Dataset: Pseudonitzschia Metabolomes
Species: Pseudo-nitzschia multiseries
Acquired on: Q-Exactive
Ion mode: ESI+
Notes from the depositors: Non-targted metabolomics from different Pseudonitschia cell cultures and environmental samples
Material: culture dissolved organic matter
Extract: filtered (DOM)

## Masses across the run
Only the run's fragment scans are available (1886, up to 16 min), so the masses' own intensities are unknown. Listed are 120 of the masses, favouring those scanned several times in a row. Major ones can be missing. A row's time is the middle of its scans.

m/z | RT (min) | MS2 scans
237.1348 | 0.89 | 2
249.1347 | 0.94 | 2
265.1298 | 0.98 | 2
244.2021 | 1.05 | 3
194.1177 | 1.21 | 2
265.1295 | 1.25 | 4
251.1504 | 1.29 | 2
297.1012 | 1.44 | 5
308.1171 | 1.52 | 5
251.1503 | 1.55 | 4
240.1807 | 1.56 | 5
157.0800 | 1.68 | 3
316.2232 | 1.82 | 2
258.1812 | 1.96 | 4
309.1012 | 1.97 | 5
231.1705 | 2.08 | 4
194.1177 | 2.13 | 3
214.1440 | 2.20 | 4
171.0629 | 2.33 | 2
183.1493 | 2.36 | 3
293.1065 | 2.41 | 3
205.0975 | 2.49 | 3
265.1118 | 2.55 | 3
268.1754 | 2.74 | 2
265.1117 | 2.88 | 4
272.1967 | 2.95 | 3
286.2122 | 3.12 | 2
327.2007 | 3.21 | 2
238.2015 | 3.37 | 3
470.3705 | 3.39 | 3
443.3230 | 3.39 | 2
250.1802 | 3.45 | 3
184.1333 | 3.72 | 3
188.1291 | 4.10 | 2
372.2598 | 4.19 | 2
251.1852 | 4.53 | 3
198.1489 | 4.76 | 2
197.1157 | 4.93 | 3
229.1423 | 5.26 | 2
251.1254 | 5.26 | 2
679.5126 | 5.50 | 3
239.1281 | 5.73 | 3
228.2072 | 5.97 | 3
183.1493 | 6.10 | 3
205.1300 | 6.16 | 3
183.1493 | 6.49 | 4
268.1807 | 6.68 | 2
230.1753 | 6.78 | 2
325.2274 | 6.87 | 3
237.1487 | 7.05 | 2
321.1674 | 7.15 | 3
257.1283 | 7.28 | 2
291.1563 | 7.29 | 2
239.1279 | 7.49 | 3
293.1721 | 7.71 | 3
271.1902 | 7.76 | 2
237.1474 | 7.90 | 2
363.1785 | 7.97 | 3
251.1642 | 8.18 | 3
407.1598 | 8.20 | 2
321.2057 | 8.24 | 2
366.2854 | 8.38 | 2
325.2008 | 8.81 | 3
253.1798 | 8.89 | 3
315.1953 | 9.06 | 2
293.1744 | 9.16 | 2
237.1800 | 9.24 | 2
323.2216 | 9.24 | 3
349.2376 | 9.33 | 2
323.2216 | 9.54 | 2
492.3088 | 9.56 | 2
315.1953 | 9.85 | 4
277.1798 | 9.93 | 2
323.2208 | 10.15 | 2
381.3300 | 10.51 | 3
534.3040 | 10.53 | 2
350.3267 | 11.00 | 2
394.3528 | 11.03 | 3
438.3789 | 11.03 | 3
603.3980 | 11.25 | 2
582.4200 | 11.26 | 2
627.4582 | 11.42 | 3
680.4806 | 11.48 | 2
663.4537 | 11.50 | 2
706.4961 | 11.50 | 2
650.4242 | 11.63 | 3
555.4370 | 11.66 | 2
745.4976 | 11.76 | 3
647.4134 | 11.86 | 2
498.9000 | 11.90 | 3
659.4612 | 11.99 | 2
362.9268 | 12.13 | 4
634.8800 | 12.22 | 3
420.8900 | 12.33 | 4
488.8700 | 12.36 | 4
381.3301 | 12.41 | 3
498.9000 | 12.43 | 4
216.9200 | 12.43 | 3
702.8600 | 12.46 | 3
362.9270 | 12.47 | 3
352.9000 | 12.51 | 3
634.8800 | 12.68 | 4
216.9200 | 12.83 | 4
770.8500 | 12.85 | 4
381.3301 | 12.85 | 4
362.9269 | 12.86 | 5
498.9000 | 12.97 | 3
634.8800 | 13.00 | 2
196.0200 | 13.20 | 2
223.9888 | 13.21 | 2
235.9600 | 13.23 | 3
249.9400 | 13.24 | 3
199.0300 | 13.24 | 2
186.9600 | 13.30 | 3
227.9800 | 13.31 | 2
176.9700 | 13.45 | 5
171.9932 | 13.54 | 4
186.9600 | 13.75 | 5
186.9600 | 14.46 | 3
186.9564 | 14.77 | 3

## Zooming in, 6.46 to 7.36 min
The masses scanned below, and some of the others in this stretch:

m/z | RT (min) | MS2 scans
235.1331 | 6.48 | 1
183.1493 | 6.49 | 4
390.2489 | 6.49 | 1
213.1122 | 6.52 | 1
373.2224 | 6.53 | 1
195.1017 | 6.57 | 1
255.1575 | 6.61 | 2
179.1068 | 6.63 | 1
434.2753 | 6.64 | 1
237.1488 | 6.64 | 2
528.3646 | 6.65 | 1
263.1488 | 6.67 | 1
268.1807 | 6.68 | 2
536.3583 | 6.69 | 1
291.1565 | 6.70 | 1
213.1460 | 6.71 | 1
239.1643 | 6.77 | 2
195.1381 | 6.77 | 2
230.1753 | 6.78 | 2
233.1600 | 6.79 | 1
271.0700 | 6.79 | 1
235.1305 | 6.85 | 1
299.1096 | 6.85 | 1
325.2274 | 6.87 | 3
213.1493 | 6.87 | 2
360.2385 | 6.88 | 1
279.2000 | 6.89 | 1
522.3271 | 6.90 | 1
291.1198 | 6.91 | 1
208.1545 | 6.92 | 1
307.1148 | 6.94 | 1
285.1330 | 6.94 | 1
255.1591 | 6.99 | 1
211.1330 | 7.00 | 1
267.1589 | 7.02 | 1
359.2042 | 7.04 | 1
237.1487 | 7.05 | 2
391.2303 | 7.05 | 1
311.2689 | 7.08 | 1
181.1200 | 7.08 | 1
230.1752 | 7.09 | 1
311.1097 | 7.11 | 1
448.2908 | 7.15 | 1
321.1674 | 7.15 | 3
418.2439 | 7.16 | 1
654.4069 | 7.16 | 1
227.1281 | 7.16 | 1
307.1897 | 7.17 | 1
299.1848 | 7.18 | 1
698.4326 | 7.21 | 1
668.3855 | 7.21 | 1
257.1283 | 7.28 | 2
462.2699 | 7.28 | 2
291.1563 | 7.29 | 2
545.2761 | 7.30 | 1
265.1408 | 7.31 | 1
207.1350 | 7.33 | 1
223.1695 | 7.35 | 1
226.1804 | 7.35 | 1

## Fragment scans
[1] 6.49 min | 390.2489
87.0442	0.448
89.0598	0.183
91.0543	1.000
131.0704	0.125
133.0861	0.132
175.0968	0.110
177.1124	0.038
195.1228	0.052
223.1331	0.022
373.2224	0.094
[M+NH4]+ of C19H32O7, probably OCCOCCOCCOCCOCCOCCOCc1ccccc1.
Peak assignments:
  373.2224 C19H33O7+ (loss of NH3)
  195.1228 C8H19O5+ (loss of C11H17NO2)
  175.0968 C8H15O4+
  133.0861 C6H13O3+
  131.0704 C6H11O3+
  91.0543 C7H7+ benzyl/tropylium
  89.0598 C4H9O2+
  87.0442 C4H7O2+
Ranked candidates for C19H32O7 [M+NH4]+:
  OCCOCCOCCOCCOCCOCCOCc1ccccc1 74%
  not listed 26%

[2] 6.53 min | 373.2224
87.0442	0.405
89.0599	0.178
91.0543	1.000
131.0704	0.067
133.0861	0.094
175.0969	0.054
Elutes with scan 1, and together they fit one molecule, C19H32O7, as [M+NH4]+ there and [M+H]+ here. [M+H]+ of C19H32O7; best candidate, uncertain: OCCOCCOCCOCCOCCOCCOCc1ccccc1.
Peak assignments:
  175.0969 C8H15O4+ (loss of C11H18O3)
  133.0861 C6H13O3+
  131.0704 C6H11O3+
  91.0543 C7H7+
  89.0599 C4H9O2+
  87.0442 C4H7O2+
Ranked candidates for C19H32O7 [M+H]+:
  OCCOCCOCCOCCOCCOCCOCc1ccccc1 64%
  not listed 36%

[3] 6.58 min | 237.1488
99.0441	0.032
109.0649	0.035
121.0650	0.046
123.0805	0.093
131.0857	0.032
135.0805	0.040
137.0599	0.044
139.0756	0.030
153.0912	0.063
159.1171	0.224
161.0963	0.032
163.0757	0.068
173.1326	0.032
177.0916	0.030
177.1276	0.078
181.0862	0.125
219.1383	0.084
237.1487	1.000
Ion formula C14H21O3+; adduct and structure open.
Peak assignments:
  237.1487 C14H21O3+ precursor
  219.1383 C14H19O2+ (loss of H2O)
  181.0862 C10H13O3+ (loss of C4H8)
  177.1276 C12H17O+ (loss of C2H4O2)
  177.0916 C11H13O2+ (loss of C3H8O)
  173.1326 C13H17+ (loss of CH2O2 + H2O)
  163.0757 C10H11O2+ (loss of C4H10O)
  161.0963 C11H13O+ (loss of C3H8O2)
  159.1171 C12H15+ (loss of C2H6O3)
  153.0912 C9H13O2+ (loss of C5H8O)
  139.0756 C8H11O2+ (loss of C6H10O)
  137.0599 C8H9O2+ (loss of C6H12O)
  135.0805 C9H11O+ (loss of C5H10O2)
  131.0857 C10H11+ (loss of C4H10O3)
  123.0805 C8H11O+ (loss of C6H10O2)
  121.0650 C8H9O+ (loss of C6H12O2)
  109.0649 C7H9O+ (loss of C7H12O2)
  99.0441 C5H7O2+ (loss of C9H14O)

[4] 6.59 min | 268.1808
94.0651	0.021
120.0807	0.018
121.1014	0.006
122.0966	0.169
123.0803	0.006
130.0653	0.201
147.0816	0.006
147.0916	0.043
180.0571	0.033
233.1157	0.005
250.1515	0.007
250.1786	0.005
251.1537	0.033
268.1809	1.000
Ion C17H22N3+, likely [M+H]+ of C17H21N3; structure open. Likely class: Benzene and substituted derivatives.
Peak assignments:
  268.1809 C17H22N3+ precursor
  251.1537 C17H19N2+ (loss of NH3)
  147.0916 C9H11N2+ (loss of C8H11N)
  130.0653 C9H8N+ (loss of C8H14N2)
  122.0966 C8H12N+ (loss of C9H10N2)
  120.0807 C8H10N+ (loss of C9H12N2)
  94.0651 C6H8N+ (loss of C11H14N2)

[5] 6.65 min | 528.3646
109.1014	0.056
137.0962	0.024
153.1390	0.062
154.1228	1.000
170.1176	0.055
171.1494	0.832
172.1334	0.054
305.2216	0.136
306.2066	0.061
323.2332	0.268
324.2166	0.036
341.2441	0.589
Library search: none. Ranked ion formulas (unconfirmed): C27H50N3O7+ 0.32. Small ions: 172.1334 C9H18NO2+, 171.1494 C9H19N2O+, 170.1176 C9H16NO2+, 154.1228 C9H16NO+, 153.1390 C9H17N2+, 109.1014 C8H13+.

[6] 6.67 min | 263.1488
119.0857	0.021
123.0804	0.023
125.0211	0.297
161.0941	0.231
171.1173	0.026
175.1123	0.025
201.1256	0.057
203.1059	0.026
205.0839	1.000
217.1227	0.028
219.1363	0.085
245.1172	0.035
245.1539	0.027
Ion formula probably C12H23O6+. The call may need more than this one scan.

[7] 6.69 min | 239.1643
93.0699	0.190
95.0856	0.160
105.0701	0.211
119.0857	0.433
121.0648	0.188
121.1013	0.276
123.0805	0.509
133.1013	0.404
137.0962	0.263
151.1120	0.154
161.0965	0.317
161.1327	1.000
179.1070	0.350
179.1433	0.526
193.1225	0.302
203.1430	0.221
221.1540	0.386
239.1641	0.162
Ion C14H23O3+, likely [M+H]+ of C14H22O3; structure open.
Peak assignments:
  239.1641 C14H23O3+ precursor
  221.1540 C14H21O2+ (loss of H2O)
  203.1430 C14H19O+ (loss of 2 H2O)
  193.1225 C12H17O2+ (loss of C2H6O)
  179.1433 C12H19O+ (loss of C2H4O2)
  179.1070 C11H15O2+ (loss of C3H8O)
  161.1327 C12H17+ (loss of C2H6O3)
  161.0965 C11H13O+
  151.1120 C10H15O+ (loss of C4H8O2)
  137.0962 C9H13O+ (loss of C5H10O2)
  133.1013 C10H13+ (loss of C4H10O3)
  123.0805 C8H11O+ (loss of C6H12O2)
  121.1013 C9H13+ (loss of C5H10O3)
  121.0648 C8H9O+ (loss of C6H14O2)
  119.0857 C9H11+ (loss of C5H12O3)
  105.0701 C8H9+ (loss of C6H14O3)
  95.0856 C7H11+ (loss of C7H12O3)
  93.0699 C7H9+ (loss of C7H14O3)

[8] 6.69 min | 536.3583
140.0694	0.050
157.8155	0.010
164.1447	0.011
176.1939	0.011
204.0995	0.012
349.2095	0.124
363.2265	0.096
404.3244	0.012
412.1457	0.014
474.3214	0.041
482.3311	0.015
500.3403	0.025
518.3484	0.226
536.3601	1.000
Ion C30H50NO7+, likely [M+H]+ of C30H49NO7; structure open.
Peak assignments:
  536.3601 C30H50NO7+ precursor
  518.3484 C30H48NO6+ (loss of H2O)
  474.3214 C28H44NO5+ (loss of C2H6O2)
Ranked candidates for C30H49NO7 [M+H]+:
  Melearoride B, CCCC(O)CC1CCC(C)CCCCC(=O)N(C)C(Cc2ccc(OCC(O)C(C)(C)O)cc2)C(=O)O1 14%
  CNCCC(C)C(C)C(O)C1OC2CC3(O)C4=CC(=O)C5CC(O)C(O)CC5(C)C4CCC3(C)C2C1(C)O 4%
  not listed 82%

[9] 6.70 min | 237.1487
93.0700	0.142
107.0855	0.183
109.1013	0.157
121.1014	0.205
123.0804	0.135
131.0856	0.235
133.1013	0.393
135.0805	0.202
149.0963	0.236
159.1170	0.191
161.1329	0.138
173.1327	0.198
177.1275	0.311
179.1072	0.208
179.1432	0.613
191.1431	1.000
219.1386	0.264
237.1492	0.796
Ion formula C14H21O3+; adduct and structure open.
Peak assignments:
  237.1492 C14H21O3+ precursor
  219.1386 C14H19O2+ (loss of H2O)
  191.1431 C13H19O+ (loss of CH2O2)
  179.1432 C12H19O+ (loss of C2H2O2)
  179.1072 C11H15O2+ (loss of C3H6O)
  177.1275 C12H17O+ (loss of C2H4O2)
  173.1327 C13H17+ (loss of CH2O2 + H2O)
  161.1329 C12H17+ (loss of C2H4O3)
  159.1170 C12H15+ (loss of C2H6O3)
  149.0963 C10H13O+ (loss of C4H8O2)
  135.0805 C9H11O+ (loss of C5H10O2)
  133.1013 C10H13+ (loss of C4H8O3)
  131.0856 C10H11+ (loss of C4H10O3)
  123.0804 C8H11O+ (loss of C6H10O2)
  121.1014 C9H13+ (loss of C5H8O3)
  109.1013 C8H13+ (loss of C6H8O3)
  107.0855 C8H11+ (loss of C6H10O3)
  93.0700 C7H9+ (loss of C7H12O3)

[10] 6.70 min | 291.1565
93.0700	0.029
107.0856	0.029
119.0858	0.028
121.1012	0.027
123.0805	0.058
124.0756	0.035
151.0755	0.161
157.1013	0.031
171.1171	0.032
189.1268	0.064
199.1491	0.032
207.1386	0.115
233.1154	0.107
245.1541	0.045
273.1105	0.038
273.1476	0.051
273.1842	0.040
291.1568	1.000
Ion C15H24NaO4+, likely [M+Na]+ of C15H24O4; structure open.
Peak assignments:
  291.1568 C15H24NaO4+ precursor
  233.1154 C12H18NaO3+ (loss of C3H6O)
  207.1386 C13H19O2+ (loss of C2H5NaO2)
  199.1491 C15H19+
  189.1268 C13H17O+
  171.1171 C13H15+
  157.1013 C12H13+
  151.0755 C9H11O2+ (loss of C6H13NaO2)
  123.0805 C8H11O+ (loss of C7H13NaO3)
  121.1012 C9H13+ (loss of C6H11NaO4)
  119.0858 C9H11+ (loss of C6H13NaO4)
  107.0856 C8H11+ (loss of C7H13NaO4)
  93.0700 C7H9+ (loss of C8H15NaO4)

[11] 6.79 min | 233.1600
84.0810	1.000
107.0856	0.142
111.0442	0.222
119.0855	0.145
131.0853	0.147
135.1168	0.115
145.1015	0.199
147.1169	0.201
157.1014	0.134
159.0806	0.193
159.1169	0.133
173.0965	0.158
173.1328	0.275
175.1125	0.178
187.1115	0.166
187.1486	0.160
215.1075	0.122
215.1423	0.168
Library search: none. No confident formula. Small ions: 84.0810 C5H10N+. Possible markers: 84.0810 (lysine or pipecolate immonium).

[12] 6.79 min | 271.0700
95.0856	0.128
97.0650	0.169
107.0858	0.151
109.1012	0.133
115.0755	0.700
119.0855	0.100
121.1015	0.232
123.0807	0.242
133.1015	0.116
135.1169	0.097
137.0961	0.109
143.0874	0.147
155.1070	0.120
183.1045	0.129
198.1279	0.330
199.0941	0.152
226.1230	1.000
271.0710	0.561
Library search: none. No confident formula. Small ions: 123.0807 C8H11O+, 119.0855 C9H11+, 115.0755 C6H11O2+, 107.0858 C8H11+, 97.0650 C6H9O+.

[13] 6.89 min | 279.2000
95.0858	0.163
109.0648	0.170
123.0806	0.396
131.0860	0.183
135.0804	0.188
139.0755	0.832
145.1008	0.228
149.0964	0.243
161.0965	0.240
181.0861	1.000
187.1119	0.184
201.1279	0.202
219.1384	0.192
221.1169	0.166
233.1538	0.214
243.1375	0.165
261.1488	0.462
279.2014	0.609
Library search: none. No confident formula.

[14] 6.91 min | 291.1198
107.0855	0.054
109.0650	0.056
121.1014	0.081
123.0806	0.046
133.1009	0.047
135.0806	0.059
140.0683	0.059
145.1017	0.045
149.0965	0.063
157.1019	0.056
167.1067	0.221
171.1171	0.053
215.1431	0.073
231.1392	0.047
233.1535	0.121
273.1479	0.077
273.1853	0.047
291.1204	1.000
Ion formula probably C14H20NaO5+. This ion alone may not settle the call.
Peak assignments:
  291.1204 C14H20NaO5+ precursor
  171.1171 C13H15+
  167.1067 C10H15O2+ (loss of C4H5NaO3)
  157.1019 C12H13+
  149.0965 C10H13O+ (loss of C4H7NaO4)
  145.1017 C11H13+ (loss of C3H7NaO5)
  135.0806 C9H11O+ (loss of C5H9NaO4)
  133.1009 C10H13+ (loss of C4H7NaO5)
  123.0806 C8H11O+ (loss of C6H9NaO4)
  121.1014 C9H13+ (loss of C5H7NaO5)
  109.0650 C7H9O+ (loss of C7H11NaO4)
  107.0855 C8H11+ (loss of C6H9NaO5)

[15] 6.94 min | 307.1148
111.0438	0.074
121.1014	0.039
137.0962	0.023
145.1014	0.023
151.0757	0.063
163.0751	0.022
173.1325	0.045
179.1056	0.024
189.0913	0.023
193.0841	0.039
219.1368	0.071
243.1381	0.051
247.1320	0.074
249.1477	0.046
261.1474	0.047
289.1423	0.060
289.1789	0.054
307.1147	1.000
Ion formula probably C14H20NaO6+. This ion alone may not settle the call.
Peak assignments:
  307.1147 C14H20NaO6+ precursor
  219.1368 C12H20NaO2+ (loss of C2O4)
  193.0841 C9H14NaO3+ (loss of C5H6O3)
  189.0913 C12H13O2+
  163.0751 C10H11O2+ (loss of C4H9NaO4)
  151.0757 C9H11O2+ (loss of C5H9NaO4)
  145.1014 C11H13+ (loss of C3H7NaO6)
  137.0962 C9H13O+ (loss of C5H7NaO5)
  121.1014 C9H13+ (loss of C5H7NaO6)
  111.0438 C6H7O2+ (loss of C8H13NaO4)

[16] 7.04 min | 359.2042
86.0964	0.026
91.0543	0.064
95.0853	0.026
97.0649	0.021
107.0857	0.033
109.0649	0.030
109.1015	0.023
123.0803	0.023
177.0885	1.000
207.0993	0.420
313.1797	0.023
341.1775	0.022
Ion formula C14H27N6O5+; adduct and structure open. Likely class: Organonitrogen compounds. This scan alone may not settle the call.
Peak assignments:
  177.0885 C7H9N6+
  91.0543 C7H7+

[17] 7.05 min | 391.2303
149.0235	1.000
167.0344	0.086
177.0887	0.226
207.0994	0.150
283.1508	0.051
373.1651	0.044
[M+H]+ of C15H30N6O6, probably Hexa(methoxymethyl)melamine, COCN(COC)c1nc(N(COC)COC)nc(N(COC)COC)n1.
Peak assignments:
  207.0994 C8H11N6O+
  177.0887 C7H9N6+
  167.0344 C8H7O4+
  149.0235 C8H5O3+
Ranked candidates for C15H30N6O6 [M+H]+:
  Hexa(methoxymethyl)melamine, COCN(COC)c1nc(N(COC)COC)nc(N(COC)COC)n1 76%
  not listed 24%

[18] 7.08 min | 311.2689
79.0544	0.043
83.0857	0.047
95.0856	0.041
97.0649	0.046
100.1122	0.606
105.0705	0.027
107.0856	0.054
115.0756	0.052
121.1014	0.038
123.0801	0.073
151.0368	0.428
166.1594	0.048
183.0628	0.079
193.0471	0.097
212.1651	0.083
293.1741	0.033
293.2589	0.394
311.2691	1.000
Ion C18H35N2O2+, likely [M+H]+ of C18H34N2O2; structure open.
Peak assignments:
  311.2691 C18H35N2O2+ precursor
  293.2589 C18H33N2O+ (loss of H2O)
  212.1651 C12H22NO2+ (loss of C6H13N)
  166.1594 C11H20N+ (loss of C7H15NO2)
  123.0801 C8H11O+ (loss of C10H24N2O)
  121.1014 C9H13+ (loss of C9H22N2O2)
  115.0756 C6H11O2+ (loss of C12H24N2)
  107.0856 C8H11+
  105.0705 C8H9+
  100.1122 C6H14N+
  97.0649 C6H9O+
  95.0856 C7H11+
  83.0857 C6H11+
  79.0544 C6H7+
Ranked candidates for C18H34N2O2 [M+H]+:
  1,8-diazacycloicosane-9,20-dione, O=C1CCCCCCCCCCC(=O)NCCCCCCN1 53%
  not listed 47%

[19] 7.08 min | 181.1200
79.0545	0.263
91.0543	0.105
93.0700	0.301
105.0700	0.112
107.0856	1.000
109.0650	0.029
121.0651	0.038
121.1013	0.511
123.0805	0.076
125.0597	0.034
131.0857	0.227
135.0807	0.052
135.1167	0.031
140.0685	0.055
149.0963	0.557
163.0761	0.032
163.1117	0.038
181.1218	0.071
Ion C11H17O2+, likely [M+H]+ of C11H16O2; structure open.
Peak assignments:
  181.1218 C11H17O2+ precursor
  149.0963 C10H13O+ (loss of CH4O)
  135.0807 C9H11O+ (loss of C2H6O)
  131.0857 C10H11+
  123.0805 C8H11O+ (loss of C3H6O)
  121.1013 C9H13+ (loss of C2H4O2)
  107.0856 C8H11+ (loss of C3H6O2)
  105.0700 C8H9+ (loss of C3H8O2)
  93.0700 C7H9+ (loss of C4H8O2)
  91.0543 C7H7+ (loss of C4H10O2)
  79.0545 C6H7+ (loss of C5H10O2)

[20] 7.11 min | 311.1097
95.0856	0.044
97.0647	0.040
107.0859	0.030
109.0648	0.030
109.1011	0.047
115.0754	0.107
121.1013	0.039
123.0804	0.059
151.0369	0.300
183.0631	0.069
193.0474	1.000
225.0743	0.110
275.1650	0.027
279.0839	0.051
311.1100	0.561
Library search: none. No confident formula. Small ions: 123.0804 C8H11O+, 115.0754 C6H11O2+.

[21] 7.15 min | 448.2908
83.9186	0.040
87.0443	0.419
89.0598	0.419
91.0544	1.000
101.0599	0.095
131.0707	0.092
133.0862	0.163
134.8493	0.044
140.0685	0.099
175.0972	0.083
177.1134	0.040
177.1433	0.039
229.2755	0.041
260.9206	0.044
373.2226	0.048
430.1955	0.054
Ion C22H42NO8+, likely [M+NH4]+ of C22H38O8; structure open.
Peak assignments:
  373.2226 C19H33O7+ (loss of C3H9NO)
  175.0972 C8H15O4+
  133.0862 C6H13O3+
  131.0707 C6H11O3+
  101.0599 C5H9O2+
  91.0544 C7H7+
  89.0598 C4H9O2+
  87.0443 C4H7O2+
Ranked candidates for C22H38O8 [M+NH4]+:
  OCCOCCOCCOCCOCCOCCOCCCOCc1ccccc1 11%
  not listed 89%

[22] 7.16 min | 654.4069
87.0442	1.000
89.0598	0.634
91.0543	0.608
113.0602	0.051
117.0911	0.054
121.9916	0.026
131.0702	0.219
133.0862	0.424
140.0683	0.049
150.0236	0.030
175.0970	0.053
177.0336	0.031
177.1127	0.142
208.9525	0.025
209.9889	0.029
[M+NH4]+ of C31H56O13; best candidate, uncertain: OCCOCCOCCOCCOCCOCCOCCOCCOCCOCCOCCOCCOCc1ccccc1.
Peak assignments:
  177.1127 C8H17O4+
  175.0970 C8H15O4+
  133.0862 C6H13O3+
  131.0702 C6H11O3+
  117.0911 C6H13O2+
  113.0602 C6H9O2+
  91.0543 C7H7+
  89.0598 C4H9O2+
  87.0442 C4H7O2+
Ranked candidates for C31H56O13 [M+NH4]+:
  OCCOCCOCCOCCOCCOCCOCCOCCOCCOCCOCCOCCOCc1ccccc1 54%
  not listed 46%

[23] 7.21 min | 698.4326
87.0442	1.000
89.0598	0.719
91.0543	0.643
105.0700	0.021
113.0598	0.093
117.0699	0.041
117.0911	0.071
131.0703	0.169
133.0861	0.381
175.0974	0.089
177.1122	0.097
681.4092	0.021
Ion formula probably C33H64NO14+.
Peak assignments:
  177.1122 C8H17O4+
  175.0974 C8H15O4+
  133.0861 C6H13O3+
  131.0703 C6H11O3+
  117.0911 C6H13O2+
  117.0699 C9H9+
  113.0598 C6H9O2+
  91.0543 C7H7+
  89.0598 C4H9O2+
  87.0442 C4H7O2+

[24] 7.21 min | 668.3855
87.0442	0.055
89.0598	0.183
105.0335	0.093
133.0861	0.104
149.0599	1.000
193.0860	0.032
[M+NH4]+ of C31H54O14, probably O=C(OCCOCCOCCOCCOCCOCCOCCOCCOCCOCCOCCOCCO)c1ccccc1.
Peak assignments:
  149.0599 C9H9O2+
  133.0861 C6H13O3+
  105.0335 C7H5O+ benzoyl
  89.0598 C4H9O2+
  87.0442 C4H7O2+
Ranked candidates for C31H54O14 [M+NH4]+:
  O=C(OCCOCCOCCOCCOCCOCCOCCOCCOCCOCCOCCOCCO)c1ccccc1 72%
  not listed 28%

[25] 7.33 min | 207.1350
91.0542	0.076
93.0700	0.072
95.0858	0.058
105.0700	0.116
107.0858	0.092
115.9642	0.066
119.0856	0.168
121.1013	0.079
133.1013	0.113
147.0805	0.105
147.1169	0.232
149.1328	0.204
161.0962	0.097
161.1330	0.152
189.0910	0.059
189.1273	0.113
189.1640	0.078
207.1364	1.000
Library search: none. No confident formula. Small ions: 133.1013 C10H13+, 95.0858 C7H11+.

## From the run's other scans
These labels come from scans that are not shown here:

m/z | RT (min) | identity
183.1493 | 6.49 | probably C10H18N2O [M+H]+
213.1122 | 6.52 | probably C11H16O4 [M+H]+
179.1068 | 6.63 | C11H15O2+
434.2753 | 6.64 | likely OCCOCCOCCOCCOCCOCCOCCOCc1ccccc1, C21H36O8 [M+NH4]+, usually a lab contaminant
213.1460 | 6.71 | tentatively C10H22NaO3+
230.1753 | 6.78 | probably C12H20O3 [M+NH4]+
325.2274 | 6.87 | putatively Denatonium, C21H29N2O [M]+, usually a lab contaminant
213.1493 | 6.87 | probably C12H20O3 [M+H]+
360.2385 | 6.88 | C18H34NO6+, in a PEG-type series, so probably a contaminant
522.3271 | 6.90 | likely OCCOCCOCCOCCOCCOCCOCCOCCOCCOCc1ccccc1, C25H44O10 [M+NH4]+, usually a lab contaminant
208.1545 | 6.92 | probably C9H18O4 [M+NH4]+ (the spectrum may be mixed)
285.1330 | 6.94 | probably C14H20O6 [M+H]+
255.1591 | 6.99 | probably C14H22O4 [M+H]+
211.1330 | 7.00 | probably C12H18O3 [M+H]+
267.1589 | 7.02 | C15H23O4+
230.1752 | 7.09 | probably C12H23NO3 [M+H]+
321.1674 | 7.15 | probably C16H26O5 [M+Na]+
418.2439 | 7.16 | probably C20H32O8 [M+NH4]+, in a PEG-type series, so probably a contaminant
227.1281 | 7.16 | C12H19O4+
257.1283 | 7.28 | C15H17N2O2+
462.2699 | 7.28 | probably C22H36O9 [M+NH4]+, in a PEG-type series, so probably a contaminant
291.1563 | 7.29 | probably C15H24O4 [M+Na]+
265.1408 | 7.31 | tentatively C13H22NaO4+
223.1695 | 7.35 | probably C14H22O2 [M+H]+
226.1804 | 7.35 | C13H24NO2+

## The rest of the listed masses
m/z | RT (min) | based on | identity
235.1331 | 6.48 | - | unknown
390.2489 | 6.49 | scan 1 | likely OCCOCCOCCOCCOCCOCCOCc1ccccc1, C19H32O7 [M+NH4]+, usually a lab contaminant
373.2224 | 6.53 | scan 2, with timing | probably [M+H]+ of the molecule that gives 390.2489 (likely OCCOCCOCCOCCOCCOCCOCc1ccccc1), usually a lab contaminant
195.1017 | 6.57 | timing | probably [M+H-H2O]+ of the molecule that gives 213.1122 (C11H16O4)
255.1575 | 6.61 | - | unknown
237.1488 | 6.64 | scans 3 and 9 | C14H21O3+
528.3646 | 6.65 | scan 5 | unknown
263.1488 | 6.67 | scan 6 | tentatively C12H23O6+
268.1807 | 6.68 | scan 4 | probably C17H21N3 [M+H]+
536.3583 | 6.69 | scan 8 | probably C30H49NO7 [M+H]+
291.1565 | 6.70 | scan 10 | probably C15H24O4 [M+Na]+
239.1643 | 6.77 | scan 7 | probably C14H22O3 [M+H]+
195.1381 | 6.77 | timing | probably [M+H-H2O]+ of the molecule that gives 230.1753 (C12H20O3)
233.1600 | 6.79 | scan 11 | unknown
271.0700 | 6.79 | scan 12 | unknown
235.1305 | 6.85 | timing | probably [M+Na]+ of the molecule that gives 213.1493 (C12H20O3)
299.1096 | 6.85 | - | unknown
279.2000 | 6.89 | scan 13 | unknown
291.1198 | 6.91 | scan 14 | tentatively C14H20NaO5+
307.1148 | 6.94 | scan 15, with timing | probably [M+Na]+ of the molecule that gives 285.1330 (C14H20O6)
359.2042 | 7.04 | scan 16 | probably C14H27N6O5+
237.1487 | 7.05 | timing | probably [M+H-H2O]+ of the molecule that gives 255.1591 (C14H22O4)
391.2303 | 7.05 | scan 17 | likely Hexa(methoxymethyl)melamine, C15H30N6O6 [M+H]+, usually a lab contaminant
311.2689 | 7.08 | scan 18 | probably C18H34N2O2 [M+H]+
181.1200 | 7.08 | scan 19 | probably C11H16O2 [M+H]+
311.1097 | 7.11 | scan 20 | unknown
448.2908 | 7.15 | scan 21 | probably C22H38O8 [M+NH4]+, in a PEG-type series, so probably a contaminant
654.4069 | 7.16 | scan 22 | tentatively OCCOCCOCCOCCOCCOCCOCCOCCOCCOCCOCCOCCOCc1ccccc1, C31H56O13 [M+NH4]+, usually a lab contaminant
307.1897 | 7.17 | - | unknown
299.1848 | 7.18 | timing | probably [M+H]+ of the molecule that gives 321.1674 (C16H26O5)
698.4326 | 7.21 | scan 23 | tentatively C33H64NO14+, in a PEG-type series, so probably a contaminant
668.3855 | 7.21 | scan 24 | likely O=C(OCCOCCOCCOCCOCCOCCOCCOCCOCCOCCOCCOCCO)c1ccccc1, C31H54O14 [M+NH4]+, usually a lab contaminant
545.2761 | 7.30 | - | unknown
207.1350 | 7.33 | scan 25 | unknown

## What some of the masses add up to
- At 6.49 min, 2 masses probably come from one molecule, likely OCCOCCOCCOCCOCCOCCOCc1ccccc1 (C19H32O7), usually a lab contaminant: 390.2489 [M+NH4]+ and 373.2224 [M+H]+.
- At 6.52 min, 2 masses probably come from one molecule, C11H16O4: 213.1122 [M+H]+ and 195.1017 [M+H-H2O]+.
- At 6.78 min, 2 masses probably come from one molecule, C12H20O3: 230.1753 [M+NH4]+ and 195.1381 [M+H-H2O]+.
- At 6.87 min, 2 masses probably come from one molecule, C12H20O3: 213.1493 [M+H]+ and 235.1305 [M+Na]+.
- At 6.94 min, 2 masses probably come from one molecule, C14H20O6: 285.1330 [M+H]+ and 307.1148 [M+Na]+.
- At 6.99 min, 2 masses probably come from one molecule, C14H22O4: 255.1591 [M+H]+ and 237.1487 [M+H-H2O]+.
- At 7.15 min, 2 masses probably come from one molecule, C16H26O5: 321.1674 [M+Na]+ and 299.1848 [M+H]+.